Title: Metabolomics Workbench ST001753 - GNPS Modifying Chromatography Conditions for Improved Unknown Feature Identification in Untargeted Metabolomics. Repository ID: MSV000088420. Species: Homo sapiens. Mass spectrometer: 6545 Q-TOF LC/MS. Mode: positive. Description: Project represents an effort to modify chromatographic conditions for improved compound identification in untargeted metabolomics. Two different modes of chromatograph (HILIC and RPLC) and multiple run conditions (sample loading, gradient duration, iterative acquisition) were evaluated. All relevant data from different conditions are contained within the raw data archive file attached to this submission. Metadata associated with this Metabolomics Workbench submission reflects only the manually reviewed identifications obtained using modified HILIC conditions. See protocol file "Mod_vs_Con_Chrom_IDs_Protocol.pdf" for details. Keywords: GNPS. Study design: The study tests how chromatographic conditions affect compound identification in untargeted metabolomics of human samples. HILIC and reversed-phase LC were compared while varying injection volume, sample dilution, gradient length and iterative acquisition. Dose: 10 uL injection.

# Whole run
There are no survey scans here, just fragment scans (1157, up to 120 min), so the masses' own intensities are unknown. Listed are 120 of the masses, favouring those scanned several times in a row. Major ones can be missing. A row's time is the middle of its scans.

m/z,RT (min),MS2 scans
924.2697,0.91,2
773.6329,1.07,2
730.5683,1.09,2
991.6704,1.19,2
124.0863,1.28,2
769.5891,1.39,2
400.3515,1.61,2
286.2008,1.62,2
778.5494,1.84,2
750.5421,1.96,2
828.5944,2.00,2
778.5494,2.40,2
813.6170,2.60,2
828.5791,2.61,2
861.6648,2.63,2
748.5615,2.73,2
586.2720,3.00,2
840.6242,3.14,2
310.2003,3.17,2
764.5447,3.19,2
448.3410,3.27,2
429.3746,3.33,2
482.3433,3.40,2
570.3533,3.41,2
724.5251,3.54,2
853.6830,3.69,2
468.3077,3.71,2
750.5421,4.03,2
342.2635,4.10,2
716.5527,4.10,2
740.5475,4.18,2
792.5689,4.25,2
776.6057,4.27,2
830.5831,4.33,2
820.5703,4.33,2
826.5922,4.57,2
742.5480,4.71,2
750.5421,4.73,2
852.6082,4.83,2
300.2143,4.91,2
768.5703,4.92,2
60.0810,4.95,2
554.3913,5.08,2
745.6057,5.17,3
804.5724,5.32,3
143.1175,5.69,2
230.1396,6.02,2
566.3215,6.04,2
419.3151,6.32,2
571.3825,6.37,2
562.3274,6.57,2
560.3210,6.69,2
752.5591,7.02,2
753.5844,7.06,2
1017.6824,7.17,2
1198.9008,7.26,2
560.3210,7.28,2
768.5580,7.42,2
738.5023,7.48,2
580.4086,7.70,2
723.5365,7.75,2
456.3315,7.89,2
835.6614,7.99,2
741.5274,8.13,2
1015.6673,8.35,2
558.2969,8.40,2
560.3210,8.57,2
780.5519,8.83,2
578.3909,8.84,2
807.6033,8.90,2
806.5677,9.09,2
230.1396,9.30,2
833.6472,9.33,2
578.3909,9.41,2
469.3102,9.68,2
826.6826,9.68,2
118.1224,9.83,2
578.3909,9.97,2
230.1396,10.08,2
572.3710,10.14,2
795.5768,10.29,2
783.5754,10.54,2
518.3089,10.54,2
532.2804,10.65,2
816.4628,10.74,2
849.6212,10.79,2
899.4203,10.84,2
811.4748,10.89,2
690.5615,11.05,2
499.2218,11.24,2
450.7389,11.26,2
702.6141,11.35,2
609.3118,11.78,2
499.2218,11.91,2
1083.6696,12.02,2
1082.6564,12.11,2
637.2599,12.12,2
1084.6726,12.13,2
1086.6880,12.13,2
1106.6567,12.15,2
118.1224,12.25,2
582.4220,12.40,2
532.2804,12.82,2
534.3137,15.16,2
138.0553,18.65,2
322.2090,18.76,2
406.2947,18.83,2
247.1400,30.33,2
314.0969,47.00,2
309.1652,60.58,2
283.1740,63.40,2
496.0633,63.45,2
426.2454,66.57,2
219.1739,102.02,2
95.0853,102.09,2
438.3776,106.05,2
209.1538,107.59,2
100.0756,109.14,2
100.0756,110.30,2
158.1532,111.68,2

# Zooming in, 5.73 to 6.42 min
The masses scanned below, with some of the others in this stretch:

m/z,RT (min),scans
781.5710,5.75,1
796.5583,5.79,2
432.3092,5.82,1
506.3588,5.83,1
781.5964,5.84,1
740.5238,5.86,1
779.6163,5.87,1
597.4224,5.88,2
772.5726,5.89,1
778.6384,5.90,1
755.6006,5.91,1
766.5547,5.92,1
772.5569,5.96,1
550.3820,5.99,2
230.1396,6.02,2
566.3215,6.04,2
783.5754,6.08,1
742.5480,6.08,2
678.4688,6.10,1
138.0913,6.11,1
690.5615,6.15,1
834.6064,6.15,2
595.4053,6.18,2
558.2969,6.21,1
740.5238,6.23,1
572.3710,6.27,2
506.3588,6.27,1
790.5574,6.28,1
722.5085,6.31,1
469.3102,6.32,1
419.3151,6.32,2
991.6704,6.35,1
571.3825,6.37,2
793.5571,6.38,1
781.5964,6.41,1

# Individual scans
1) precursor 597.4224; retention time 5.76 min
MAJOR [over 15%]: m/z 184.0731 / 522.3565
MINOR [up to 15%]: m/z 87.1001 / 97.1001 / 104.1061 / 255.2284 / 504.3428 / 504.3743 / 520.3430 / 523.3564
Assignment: Ion formula probably C29H62N2O8P+.

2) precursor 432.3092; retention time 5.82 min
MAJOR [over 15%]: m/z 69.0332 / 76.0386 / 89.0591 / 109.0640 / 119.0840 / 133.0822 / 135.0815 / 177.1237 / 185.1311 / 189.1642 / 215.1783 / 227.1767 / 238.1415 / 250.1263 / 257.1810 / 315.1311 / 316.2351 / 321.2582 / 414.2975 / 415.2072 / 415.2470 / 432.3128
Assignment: Composition C26H42NO4+; not identified further.

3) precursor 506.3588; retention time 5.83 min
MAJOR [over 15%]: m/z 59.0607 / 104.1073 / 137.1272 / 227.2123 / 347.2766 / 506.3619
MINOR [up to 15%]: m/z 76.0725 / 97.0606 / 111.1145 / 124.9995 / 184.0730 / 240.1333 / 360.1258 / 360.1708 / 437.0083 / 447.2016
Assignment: A weak lead: LPC O-18:2, C26H52NO6P, [M+H]+.

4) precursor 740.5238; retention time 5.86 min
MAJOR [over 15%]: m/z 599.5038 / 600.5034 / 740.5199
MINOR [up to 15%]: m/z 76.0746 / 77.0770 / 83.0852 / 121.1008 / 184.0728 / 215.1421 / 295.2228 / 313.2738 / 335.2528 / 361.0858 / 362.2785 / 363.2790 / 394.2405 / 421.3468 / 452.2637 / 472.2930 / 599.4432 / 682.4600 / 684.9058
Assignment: Lipid: PE 36:4 (C41H74NO8P, [M+H]+). Sum composition; the individual chains are not resolved.
Assigned peaks: 740.5199 C41H75NO8P+ precursor; 599.5038 C39H67O4+; 599.4432 C34H64O6P+; 472.2930 C25H45O6P+•; 313.2738 C19H37O3+; 215.1421 C15H19O+; 121.1008 C9H13+; 83.0852 C6H11+; 76.0746 C3H10NO+

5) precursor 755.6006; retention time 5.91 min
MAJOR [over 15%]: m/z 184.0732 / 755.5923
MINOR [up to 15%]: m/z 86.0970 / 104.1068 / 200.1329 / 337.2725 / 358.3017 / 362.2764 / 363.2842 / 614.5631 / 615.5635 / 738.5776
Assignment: sphingomyelin; SM 38:3;O2; C43H83N2O6P; [M+H]+. Only the total of carbons and double bonds is known.
Assigned peaks: 738.5776 C43H81NO6P+ (NH3 lost); 614.5631 C37H77NO3P+; 337.2725 C21H37O3+; 104.1068 C5H14NO+; 86.0970 C5H12N+

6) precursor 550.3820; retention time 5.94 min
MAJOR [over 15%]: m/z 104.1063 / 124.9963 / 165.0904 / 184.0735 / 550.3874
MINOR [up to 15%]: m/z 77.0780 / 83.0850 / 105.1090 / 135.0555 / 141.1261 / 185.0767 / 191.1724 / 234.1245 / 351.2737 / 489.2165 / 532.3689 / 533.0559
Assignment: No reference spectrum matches. Formula: undetermined. Neutral losses: H2O to 532.3689. Fragments with one fitting formula: 104.1063 C5H14NO+, 83.0850 C6H11+. Commonly read as 104.1063 (choline), though other structures fit.

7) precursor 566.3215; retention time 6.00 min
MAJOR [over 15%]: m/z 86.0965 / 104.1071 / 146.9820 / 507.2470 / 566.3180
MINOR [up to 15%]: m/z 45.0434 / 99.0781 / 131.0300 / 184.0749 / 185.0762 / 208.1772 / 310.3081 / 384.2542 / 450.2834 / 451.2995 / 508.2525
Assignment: A weak lead: LPC 20:4, C28H50NO7P, [M+Na]+.
Assigned peaks: 566.3180 C28H50NNaO7P+ precursor; 507.2470 C25H41NaO7P+ (C3H9N lost); 310.3081 C20H40NO+; 146.9820 C2H5NaO4P+; 104.1071 C5H14NO+; 86.0965 C5H12N+

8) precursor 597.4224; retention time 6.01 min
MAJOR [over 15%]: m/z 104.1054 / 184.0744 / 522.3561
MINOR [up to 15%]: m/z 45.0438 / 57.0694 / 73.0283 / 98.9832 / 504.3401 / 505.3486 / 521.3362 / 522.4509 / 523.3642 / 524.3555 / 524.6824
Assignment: A weak lead: PC 21:0, C29H58NO8P, [M+NH4]+.
Assigned peaks: 522.3561 C26H53NO7P+ (C3H9NO lost); 98.9832 H4O4P+; 73.0283 C3H5O2+; 57.0694 C4H9+

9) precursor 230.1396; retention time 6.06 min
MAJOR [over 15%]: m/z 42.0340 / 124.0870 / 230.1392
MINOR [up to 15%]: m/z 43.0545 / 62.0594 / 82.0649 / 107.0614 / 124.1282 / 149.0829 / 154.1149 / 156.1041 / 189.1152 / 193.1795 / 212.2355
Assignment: Ion formula probably C12H16N5+. The call may need more than this one scan.
Assigned peaks: 230.1392 C12H16N5+ precursor; 124.0870 C6H10N3+; 82.0649 C5H8N+; 43.0545 C3H7+; 42.0340 C2H4N+

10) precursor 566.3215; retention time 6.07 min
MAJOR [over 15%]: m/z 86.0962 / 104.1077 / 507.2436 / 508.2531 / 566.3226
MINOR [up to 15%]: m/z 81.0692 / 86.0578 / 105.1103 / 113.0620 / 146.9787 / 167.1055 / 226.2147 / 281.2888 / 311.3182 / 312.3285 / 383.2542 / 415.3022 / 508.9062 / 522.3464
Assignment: Composition C28H50NNaO7P+; not identified further. A better scan would help confirm this.

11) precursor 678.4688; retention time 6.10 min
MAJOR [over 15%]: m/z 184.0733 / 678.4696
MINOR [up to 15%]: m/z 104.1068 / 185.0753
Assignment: Likely the lipid PC 27:1;O (C35H68NO9P, [M+H]+).
Assigned peaks: 678.4696 C35H69NO9P+ precursor; 104.1068 C5H14NO+

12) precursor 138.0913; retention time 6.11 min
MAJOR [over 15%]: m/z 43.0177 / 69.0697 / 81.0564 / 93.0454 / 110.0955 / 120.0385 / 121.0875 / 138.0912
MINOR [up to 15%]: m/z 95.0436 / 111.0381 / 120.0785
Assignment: Ion C8H12NO+, likely [M+H]+ of C8H11NO; structure open.
Chance of each structure for C8H11NO [M+H]+: 7-nitrosoocta-1,4,6-triene, C=CCC=CC=C(C)N=O, p=6%; N-[(2E)-octa-2,4,5,6-tetraen-3-yl]hydroxylamine, CC=C=C=CC(=CC)NO, p=5%; C=C1C=C[N+]2([O-])CCCC12 (in silico), p=3%; none of these, p=86%
Assigned peaks: 138.0912 C8H12NO+ precursor; 121.0875 C8H11N+•; 110.0955 C7H12N+ (CO lost); 69.0697 C5H9+ (C3H3NO lost); 43.0177 C2H3O+ (C6H9N lost)

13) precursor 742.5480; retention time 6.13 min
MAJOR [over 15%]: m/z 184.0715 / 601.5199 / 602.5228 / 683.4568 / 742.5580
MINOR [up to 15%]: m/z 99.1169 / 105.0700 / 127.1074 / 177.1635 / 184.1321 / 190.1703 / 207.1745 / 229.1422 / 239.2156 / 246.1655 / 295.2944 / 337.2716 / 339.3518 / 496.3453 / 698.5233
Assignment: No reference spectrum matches. Formula: undetermined. Fragments with one fitting formula: 105.0700 C8H9+, 99.1169 C7H15+.

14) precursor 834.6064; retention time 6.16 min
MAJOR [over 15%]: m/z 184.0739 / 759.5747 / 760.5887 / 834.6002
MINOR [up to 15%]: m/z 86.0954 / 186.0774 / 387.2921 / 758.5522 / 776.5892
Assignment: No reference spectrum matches. Formula: undetermined. Neutral losses: C2H5NO2 to 759.5747. Fragments with one fitting formula: 86.0954 C5H12N+.

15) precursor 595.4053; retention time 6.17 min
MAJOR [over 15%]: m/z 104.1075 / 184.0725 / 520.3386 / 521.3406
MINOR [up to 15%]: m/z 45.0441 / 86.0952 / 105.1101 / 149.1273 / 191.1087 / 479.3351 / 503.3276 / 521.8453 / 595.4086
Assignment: Likely the lipid PC 21:1 (C29H56NO8P, [M+NH4]+).
Assigned peaks: 595.4086 C29H60N2O8P+ precursor; 520.3386 C26H51NO7P+ (C3H9NO lost); 149.1273 C6H17N2O2+; 104.1075 C5H14NO+

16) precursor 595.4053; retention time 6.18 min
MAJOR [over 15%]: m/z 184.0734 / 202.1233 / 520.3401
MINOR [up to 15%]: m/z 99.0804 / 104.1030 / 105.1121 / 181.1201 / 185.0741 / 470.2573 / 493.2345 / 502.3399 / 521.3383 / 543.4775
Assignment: Likely the lipid PC 21:1 (C29H56NO8P, [M+NH4]+).
Assigned peaks: 520.3401 C26H51NO7P+ (C3H9NO lost); 99.0804 C6H11O+

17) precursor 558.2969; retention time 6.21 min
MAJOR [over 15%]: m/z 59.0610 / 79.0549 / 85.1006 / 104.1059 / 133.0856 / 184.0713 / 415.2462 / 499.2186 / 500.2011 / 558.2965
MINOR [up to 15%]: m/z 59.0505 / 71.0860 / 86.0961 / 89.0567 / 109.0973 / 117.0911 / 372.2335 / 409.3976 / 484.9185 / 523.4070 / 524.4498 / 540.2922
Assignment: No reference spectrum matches. Formula: undetermined. Fragments with one fitting formula: 133.0856 C6H13O3+, 117.0911 C6H13O2+, 104.1059 C5H14NO+, 86.0961 C5H12N+, 85.1006 C6H13+, 71.0860 C5H11+, 59.0610 C2H7N2+. Commonly read as 133.0856 (polyethylene glycol unit), 104.1059 (choline), though other structures fit.

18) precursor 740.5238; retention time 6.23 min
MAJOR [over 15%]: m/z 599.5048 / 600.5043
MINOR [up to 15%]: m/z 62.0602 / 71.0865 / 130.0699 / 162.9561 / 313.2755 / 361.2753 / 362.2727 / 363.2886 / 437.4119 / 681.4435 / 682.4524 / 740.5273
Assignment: PE 36:4, C41H74NO8P, [M+H]+; phosphatidylethanolamine by its class-specific fragments.
Assigned peaks: 740.5273 C41H75NO8P+ precursor; 682.4524 C38H67O8P+•; 681.4435 C38H66O8P+ (C3H9N lost); 599.5048 C39H67O4+; 437.4119 C32H53+; 363.2886 C23H39O3+; 313.2755 C22H35N+•; 62.0602 C2H8NO+

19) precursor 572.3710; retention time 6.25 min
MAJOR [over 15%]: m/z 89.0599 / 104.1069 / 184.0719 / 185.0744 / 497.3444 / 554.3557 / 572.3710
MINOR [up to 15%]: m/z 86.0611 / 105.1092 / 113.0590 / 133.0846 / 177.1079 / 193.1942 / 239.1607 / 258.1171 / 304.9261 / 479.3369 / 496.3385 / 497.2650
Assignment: Level 3: LPC 22:4 | C30H54NO7P | [M+H]+. Double-bond position and branching are not determined.
Assigned peaks: 572.3710 C30H55NO7P+ precursor; 496.3385 C24H51NO7P+ (C6H4 lost); 193.1942 C14H25+; 113.0590 C6H9O2+; 104.1069 C5H14NO+

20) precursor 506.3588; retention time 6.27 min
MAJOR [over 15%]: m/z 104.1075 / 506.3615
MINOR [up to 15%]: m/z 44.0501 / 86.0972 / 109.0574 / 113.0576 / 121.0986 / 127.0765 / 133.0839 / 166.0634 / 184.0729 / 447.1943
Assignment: Composition C26H53NO6P+; not identified further.

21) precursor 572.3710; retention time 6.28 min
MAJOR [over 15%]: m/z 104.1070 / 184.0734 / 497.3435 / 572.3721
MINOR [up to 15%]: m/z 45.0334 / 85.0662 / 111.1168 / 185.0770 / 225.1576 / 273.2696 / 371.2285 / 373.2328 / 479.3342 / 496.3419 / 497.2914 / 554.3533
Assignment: lysophosphatidylcholine; LPC 22:4; C30H54NO7P; [M+H]+. The chain is known only by its carbons and double bonds.
Assigned peaks: 572.3721 C30H55NO7P+ precursor; 373.2328 C16H38O7P+; 111.1168 C8H15+; 104.1070 C5H14NO+; 45.0334 C2H5O+

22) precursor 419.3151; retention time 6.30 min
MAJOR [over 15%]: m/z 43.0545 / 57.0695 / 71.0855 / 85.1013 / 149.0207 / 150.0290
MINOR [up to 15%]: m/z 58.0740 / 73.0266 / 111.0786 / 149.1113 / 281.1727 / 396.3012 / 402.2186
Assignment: Ion C26H43O4+, likely [M+H]+ of C26H42O4; structure open. Likely class: Benzene and substituted derivatives.
Assigned peaks: 281.1727 C16H25O4+; 85.1013 C6H13+; 71.0855 C5H11+; 57.0695 C4H9+; 43.0545 C3H7+

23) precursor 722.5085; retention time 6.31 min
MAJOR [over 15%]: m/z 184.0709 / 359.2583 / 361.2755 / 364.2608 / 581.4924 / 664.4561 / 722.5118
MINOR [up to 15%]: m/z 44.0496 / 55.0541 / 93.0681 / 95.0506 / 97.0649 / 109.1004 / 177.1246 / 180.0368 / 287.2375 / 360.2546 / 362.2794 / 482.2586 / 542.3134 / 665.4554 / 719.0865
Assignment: Composition C41H73NO7P+; not identified further. Likely class: Glycerophospholipids.
Assigned peaks: 722.5118 C41H73NO7P+ precursor; 581.4924 C39H65O3+; 361.2755 C26H35N+•; 359.2583 C23H35O3+; 287.2375 C20H31O+; 109.1004 C8H13+; 97.0649 C6H9O+; 55.0541 C4H7+; 44.0496 C2H6N+

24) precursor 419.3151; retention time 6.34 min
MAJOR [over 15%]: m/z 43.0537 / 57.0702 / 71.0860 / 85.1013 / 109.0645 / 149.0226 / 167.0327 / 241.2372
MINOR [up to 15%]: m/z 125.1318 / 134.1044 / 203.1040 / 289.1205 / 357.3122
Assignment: Ion C26H43O4+, likely [M+H]+ of C26H42O4; structure open. Likely class: Benzene and substituted derivatives.
Assigned peaks: 167.0327 C8H7O4+; 149.0226 C8H5O3+; 125.1318 C9H17+; 109.0645 C7H9O+; 85.1013 C6H13+; 71.0860 C5H11+; 57.0702 C4H9+; 43.0537 C3H7+

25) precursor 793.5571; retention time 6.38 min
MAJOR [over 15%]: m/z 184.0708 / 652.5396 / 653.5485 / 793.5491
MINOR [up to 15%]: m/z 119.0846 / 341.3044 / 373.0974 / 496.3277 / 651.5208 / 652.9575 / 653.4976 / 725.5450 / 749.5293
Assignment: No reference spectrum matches. Formula: undetermined. Neutral losses: C2H8NO4P to 652.5396. Fragments with one fitting formula: 119.0846 C9H11+.

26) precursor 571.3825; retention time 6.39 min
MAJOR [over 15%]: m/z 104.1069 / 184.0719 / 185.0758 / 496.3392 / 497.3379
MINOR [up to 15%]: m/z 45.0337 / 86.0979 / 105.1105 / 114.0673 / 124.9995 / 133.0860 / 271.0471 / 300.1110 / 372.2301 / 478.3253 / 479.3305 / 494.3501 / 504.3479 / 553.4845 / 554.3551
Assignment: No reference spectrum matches. Formula: undetermined. Fragments with one fitting formula: 133.0860 C6H13O3+, 104.1069 C5H14NO+, 45.0337 C2H5O+. Commonly read as 104.1069 (choline), though other structures fit.

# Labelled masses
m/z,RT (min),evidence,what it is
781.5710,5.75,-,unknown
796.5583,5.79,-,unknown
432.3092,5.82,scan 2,probably C26H42NO4+
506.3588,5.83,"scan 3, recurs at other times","tentatively LPC O-18:2, C26H52NO6P [M+H]+ (perhaps background, or a peak's tail)"
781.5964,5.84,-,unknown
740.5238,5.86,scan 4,"PE 36:4, C41H74NO8P [M+H]+"
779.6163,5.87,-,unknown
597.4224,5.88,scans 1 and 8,"tentatively PC 21:0, C29H58NO8P [M+NH4]+"
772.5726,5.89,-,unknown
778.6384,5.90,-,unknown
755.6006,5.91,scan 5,"SM 38:3;O2, C43H83N2O6P [M+H]+"
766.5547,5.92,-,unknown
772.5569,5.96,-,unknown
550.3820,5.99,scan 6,unknown
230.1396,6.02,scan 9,tentatively C12H16N5+
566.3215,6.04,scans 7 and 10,"tentatively LPC 20:4, C28H50NO7P [M+Na]+"
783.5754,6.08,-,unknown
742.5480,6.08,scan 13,unknown
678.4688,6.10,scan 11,"likely PC 27:1;O, C35H68NO9P [M+H]+"
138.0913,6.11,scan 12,probably C8H11NO [M+H]+
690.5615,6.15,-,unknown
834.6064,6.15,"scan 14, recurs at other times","unknown (perhaps background, or a peak's tail)"
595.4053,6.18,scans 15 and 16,"likely PC 21:1, C29H56NO8P [M+NH4]+"
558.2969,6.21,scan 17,unknown
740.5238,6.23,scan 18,"PE 36:4, C41H74NO8P [M+H]+"
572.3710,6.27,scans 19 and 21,"LPC 22:4, C30H54NO7P [M+H]+"
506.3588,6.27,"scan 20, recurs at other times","probably C26H53NO6P+ (perhaps background, or a peak's tail)"
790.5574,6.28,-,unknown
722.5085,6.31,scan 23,C41H73NO7P+
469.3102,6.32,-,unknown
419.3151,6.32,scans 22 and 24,probably C26H42O4 [M+H]+
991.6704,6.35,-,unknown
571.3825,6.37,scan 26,unknown
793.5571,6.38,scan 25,unknown
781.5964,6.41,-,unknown